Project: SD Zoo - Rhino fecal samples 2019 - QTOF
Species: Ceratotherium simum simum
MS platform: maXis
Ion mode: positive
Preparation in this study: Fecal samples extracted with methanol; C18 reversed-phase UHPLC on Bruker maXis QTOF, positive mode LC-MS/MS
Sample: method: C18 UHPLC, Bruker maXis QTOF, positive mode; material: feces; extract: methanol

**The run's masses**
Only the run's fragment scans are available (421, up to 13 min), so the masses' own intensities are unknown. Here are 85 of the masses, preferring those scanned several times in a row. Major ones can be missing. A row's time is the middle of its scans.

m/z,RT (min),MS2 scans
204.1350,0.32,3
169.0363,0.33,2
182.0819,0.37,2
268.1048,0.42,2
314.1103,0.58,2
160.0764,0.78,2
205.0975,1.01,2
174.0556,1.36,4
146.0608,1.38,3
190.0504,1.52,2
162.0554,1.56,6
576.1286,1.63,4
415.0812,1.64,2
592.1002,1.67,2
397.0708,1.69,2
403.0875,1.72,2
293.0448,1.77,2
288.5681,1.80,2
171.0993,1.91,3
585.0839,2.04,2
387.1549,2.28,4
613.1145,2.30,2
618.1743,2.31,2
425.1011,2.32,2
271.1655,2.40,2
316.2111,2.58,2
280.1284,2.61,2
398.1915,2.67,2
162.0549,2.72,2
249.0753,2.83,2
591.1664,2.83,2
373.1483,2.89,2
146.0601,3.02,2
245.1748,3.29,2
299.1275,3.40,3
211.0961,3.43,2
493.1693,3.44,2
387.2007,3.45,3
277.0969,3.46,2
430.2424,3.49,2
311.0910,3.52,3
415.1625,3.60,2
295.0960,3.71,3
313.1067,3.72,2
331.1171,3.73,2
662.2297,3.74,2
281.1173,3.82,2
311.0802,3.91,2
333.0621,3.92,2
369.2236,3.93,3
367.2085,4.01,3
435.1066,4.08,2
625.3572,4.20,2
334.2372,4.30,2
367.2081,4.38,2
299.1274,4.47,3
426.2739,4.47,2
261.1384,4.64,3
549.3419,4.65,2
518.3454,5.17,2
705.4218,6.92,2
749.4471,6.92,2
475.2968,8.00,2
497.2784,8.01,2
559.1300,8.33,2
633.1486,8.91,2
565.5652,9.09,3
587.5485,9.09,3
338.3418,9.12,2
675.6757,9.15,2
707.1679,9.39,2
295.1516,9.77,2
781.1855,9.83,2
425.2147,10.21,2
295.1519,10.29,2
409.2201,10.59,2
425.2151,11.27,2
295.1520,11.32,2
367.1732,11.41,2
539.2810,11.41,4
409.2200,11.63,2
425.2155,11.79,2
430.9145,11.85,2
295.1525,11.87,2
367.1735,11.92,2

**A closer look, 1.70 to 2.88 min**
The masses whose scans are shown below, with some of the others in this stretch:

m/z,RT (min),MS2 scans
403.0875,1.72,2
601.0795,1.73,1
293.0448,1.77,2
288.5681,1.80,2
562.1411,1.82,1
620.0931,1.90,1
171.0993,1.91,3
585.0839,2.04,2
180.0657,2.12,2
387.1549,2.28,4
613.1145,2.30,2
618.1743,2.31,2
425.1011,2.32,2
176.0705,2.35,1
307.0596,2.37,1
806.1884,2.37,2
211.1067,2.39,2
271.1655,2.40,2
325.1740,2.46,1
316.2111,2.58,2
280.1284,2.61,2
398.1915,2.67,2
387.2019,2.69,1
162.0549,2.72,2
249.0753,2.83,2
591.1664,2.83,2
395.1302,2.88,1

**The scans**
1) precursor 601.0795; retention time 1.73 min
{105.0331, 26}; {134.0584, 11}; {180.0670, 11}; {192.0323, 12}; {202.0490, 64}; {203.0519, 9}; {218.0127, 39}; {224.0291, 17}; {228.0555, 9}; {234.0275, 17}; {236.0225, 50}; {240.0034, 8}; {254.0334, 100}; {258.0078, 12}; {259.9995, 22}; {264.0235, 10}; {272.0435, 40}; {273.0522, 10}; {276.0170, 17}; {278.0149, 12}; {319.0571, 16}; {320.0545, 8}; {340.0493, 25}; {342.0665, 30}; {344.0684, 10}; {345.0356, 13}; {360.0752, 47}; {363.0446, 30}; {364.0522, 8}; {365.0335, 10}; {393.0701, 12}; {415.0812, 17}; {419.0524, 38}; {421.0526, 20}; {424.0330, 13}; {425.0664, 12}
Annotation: Tentative formulas, best first: C23H25N2O13S2+ 0.11. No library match.

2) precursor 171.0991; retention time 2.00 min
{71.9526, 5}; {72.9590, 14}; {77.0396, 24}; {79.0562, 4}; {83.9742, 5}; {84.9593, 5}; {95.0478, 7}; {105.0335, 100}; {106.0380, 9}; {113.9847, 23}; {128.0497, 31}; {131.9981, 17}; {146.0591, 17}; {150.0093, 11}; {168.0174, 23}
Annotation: No formula scored well. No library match.

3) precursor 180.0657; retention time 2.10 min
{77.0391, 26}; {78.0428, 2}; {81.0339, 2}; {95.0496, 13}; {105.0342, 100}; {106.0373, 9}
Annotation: The ion is C9H10NO3+. (p = 1.00). Class: Benzene and substituted derivatives.
Peaks: 77.0391: C6H5+ | 95.0496: C6H7O+ | 105.0342: C7H5O+

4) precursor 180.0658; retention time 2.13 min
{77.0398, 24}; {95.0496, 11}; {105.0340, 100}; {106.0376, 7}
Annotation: The ion is C9H10NO3+. (p = 1.00). Class: Benzene and substituted derivatives.
Peaks: 77.0398: C6H5+ | 95.0496: C6H7O+ | 105.0340: C7H5O+

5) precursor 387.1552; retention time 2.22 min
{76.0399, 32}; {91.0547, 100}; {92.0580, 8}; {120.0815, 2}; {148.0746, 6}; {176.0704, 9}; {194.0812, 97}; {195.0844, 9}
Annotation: The ion is C20H23N2O6+. (p = 0.98). Class: Carboxylic acids and derivatives.
Peaks: 76.0399: C2H6NO2+ | 91.0547: C7H7+ | 176.0704: C10H10NO2+ | 194.0812: C10H12NO3+

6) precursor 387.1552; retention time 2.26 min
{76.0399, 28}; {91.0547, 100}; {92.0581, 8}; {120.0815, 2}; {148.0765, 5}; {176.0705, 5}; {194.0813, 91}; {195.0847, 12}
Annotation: The ion is C20H23N2O6+. (p = 0.98). Class: Carboxylic acids and derivatives.
Peaks: 76.0399: C2H6NO2+ | 91.0547: C7H7+ | 148.0765: C9H10NO+ | 176.0705: C10H10NO2+ | 194.0813: C10H12NO3+

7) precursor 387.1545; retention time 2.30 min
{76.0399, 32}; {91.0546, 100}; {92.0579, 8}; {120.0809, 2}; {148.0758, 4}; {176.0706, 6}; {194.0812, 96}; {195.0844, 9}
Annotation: The ion is C20H23N2O6+. (p = 0.98). Class: Carboxylic acids and derivatives.
Peaks: 76.0399: C2H6NO2+ | 91.0546: C7H7+ | 148.0758: C9H10NO+ | 176.0706: C10H10NO2+ | 194.0812: C10H12NO3+

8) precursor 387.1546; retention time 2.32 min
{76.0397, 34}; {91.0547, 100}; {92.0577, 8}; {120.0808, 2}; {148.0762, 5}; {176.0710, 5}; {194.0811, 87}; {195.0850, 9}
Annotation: The ion is C20H23N2O6+. (p = 0.98). Class: Carboxylic acids and derivatives.
Peaks: 76.0397: C2H6NO2+ | 91.0547: C7H7+ | 148.0762: C9H10NO+ | 176.0710: C10H10NO2+ | 194.0811: C10H12NO3+

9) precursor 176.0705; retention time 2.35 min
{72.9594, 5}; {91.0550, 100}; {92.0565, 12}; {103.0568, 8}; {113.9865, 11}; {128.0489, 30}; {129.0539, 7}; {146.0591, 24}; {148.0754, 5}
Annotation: The ion is C10H10NO2+. (p = 1.00).
Peaks: 91.0550: C7H7+ | 128.0489: C9H6N+ | 148.0754: C9H10NO+

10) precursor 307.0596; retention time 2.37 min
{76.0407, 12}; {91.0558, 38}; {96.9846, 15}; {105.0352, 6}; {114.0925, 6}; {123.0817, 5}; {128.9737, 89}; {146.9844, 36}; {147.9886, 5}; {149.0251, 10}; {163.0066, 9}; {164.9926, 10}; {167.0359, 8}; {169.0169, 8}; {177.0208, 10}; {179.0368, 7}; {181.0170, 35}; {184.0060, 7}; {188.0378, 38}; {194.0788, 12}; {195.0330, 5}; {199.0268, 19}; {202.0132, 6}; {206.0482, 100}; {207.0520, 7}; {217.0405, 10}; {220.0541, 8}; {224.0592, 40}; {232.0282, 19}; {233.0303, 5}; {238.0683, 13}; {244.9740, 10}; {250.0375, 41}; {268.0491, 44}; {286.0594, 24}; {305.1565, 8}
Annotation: Mass differences fit C2H5NO2 to 232.0282. By mass alone: 123.0817 C8H11O+, 114.0925 C6H12NO+, 76.0407 C2H6NO2+. No formula scored well. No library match.

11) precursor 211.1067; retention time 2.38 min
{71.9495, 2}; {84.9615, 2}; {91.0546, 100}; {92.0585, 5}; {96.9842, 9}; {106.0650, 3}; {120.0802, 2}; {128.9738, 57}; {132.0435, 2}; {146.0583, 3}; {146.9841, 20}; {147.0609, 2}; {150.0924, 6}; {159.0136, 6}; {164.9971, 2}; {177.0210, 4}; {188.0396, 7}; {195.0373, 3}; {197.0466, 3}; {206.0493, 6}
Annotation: By mass alone: 91.0546 C7H7+. No formula scored well. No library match.

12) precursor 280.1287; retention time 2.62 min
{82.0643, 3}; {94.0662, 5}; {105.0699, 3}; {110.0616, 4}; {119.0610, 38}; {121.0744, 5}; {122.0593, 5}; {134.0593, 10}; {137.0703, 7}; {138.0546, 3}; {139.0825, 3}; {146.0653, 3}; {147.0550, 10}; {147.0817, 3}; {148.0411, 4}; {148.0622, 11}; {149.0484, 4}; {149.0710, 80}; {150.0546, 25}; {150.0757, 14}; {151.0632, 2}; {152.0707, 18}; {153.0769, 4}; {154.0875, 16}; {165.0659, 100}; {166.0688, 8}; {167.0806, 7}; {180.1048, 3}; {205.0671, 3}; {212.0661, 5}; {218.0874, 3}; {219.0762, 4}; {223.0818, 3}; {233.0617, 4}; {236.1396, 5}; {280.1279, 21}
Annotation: The ion is C13H18N3O4+. (p = 0.93).
Peaks: 94.0662: C6H8N+ | 119.0610: C7H7N2+ | 122.0593: C7H8NO+ | 134.0593: C8H8NO+ | 137.0703: C7H9N2O+ | 147.0550: C8H7N2O+ | 149.0710: C8H9N2O+ | 150.0546: C8H8NO2+ | 152.0707: C8H10NO2+ | 154.0875: C8H12NO2+ | 165.0659: C8H9N2O2+ | 212.0661: C8H10N3O4+ | 236.1396: C12H18N3O2+ | 280.1279: C13H18N3O4+ precursor
Ranked candidates for C13H17N3O4 [M+H]+: Cc1ncc(CO)c(C=NN2CCCC2C(=O)O)c1O (in silico) 0.12 | something else 0.88

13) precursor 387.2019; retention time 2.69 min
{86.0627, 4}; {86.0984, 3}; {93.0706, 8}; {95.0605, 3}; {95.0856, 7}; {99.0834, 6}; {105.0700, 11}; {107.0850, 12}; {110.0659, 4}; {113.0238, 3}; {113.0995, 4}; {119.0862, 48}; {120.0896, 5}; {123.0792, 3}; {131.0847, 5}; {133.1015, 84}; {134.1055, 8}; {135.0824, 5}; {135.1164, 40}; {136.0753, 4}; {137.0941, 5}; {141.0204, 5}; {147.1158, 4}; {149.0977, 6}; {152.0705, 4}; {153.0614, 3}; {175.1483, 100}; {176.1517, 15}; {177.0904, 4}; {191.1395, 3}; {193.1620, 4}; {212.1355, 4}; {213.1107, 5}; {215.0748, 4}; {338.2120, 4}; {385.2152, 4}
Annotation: C19H31O8+; most likely C19H30O8 as [M+H]+. No structure assigned. (p = 0.80).
Peaks: 93.0706: C7H9+ | 95.0856: C7H11+ | 105.0700: C8H9+ | 107.0850: C8H11+ | 119.0862: C9H11+ | 133.1015: C10H13+ | 135.1164: C10H15+ | 149.0977: C10H13O+ | 175.1483: C13H19+

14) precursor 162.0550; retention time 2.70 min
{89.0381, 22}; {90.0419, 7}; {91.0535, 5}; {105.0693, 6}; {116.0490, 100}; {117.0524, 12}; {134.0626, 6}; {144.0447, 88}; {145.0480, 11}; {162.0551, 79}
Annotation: C9H8NO2+; most likely C9H7NO2 as [M+H]+. No structure assigned. (p = 0.98). Class: Quinolines and derivatives.
Peaks: 89.0381: C7H5+ | 91.0535: C7H7+ | 116.0490: C8H6N+ | 144.0447: C9H6NO+ | 162.0551: C9H8NO2+ precursor

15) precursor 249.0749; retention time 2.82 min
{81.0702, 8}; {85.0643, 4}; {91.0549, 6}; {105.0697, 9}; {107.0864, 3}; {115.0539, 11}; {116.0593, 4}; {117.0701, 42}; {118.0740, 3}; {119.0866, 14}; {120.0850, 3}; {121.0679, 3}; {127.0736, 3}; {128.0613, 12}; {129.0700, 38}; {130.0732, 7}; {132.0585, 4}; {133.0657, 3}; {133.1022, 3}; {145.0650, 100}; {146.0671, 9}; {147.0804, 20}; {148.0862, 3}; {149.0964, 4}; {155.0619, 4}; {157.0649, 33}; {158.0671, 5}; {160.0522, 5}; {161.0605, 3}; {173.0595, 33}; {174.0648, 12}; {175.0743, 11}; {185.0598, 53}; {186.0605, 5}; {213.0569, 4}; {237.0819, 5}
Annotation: C13H13O5+; most likely C13H12O5 as [M+H]+. No structure assigned. (p = 0.97).
Peaks: 81.0702: C6H9+ | 91.0549: C7H7+ | 105.0697: C8H9+ | 115.0539: C9H7+ | 117.0701: C9H9+ | 119.0866: C9H11+ | 128.0613: C10H8+• | 129.0700: C10H9+ | 145.0650: C10H9O+ | 147.0804: C10H11O+ | 157.0649: C11H9O+ | 173.0595: C11H9O2+ | 185.0598: C12H9O2+

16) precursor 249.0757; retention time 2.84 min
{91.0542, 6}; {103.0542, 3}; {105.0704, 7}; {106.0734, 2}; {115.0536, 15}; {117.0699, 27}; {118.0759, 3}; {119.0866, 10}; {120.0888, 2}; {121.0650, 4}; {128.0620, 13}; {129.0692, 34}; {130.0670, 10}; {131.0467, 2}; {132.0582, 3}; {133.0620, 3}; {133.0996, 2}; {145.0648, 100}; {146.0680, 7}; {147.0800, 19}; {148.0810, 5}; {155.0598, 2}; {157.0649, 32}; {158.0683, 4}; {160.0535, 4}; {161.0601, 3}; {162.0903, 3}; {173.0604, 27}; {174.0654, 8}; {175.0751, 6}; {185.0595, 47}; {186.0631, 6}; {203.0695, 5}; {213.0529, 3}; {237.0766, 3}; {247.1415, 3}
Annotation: C13H13O5+; most likely C13H12O5 as [M+H]+. No structure assigned. (p = 0.97).
Peaks: 91.0542: C7H7+ | 105.0704: C8H9+ | 115.0536: C9H7+ | 117.0699: C9H9+ | 119.0866: C9H11+ | 121.0650: C8H9O+ | 128.0620: C10H8+• | 129.0692: C10H9+ | 145.0648: C10H9O+ | 147.0800: C10H11O+ | 157.0649: C11H9O+ | 173.0604: C11H9O2+ | 175.0751: C11H11O2+ | 185.0595: C12H9O2+ | 203.0695: C12H11O3+

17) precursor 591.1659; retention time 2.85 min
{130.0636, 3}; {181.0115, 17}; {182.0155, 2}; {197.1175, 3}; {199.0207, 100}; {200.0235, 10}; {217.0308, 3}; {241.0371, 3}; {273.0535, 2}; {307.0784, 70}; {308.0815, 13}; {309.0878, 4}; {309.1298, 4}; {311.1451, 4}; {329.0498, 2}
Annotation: Best ion formula, uncertain: C26H32NaO14+. (p = 0.90). Class: Organooxygen compounds.
Peaks: 181.0115: C6H6NaO5+ | 199.0207: C6H8NaO6+

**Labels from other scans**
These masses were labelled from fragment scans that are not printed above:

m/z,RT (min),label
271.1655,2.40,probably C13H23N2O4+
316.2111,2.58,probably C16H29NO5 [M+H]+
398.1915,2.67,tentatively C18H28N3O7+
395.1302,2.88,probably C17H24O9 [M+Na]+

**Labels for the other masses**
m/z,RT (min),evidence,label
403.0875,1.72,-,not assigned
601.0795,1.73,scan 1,not assigned
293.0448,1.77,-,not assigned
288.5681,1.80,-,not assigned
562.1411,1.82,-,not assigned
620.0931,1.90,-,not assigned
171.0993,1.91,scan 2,not assigned
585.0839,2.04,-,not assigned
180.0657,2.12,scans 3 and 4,C9H10NO3+
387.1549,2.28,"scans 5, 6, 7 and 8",C20H23N2O6+
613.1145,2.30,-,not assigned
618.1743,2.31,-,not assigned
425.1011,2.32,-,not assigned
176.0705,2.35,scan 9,C10H10NO2+
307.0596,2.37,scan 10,not assigned
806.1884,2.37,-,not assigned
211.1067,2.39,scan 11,not assigned
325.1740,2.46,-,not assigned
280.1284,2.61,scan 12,C13H18N3O4+
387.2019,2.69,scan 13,probably C19H30O8 [M+H]+
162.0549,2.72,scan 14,probably C9H7NO2 [M+H]+
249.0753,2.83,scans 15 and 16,probably C13H12O5 [M+H]+
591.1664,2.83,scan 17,tentatively C26H32NaO14+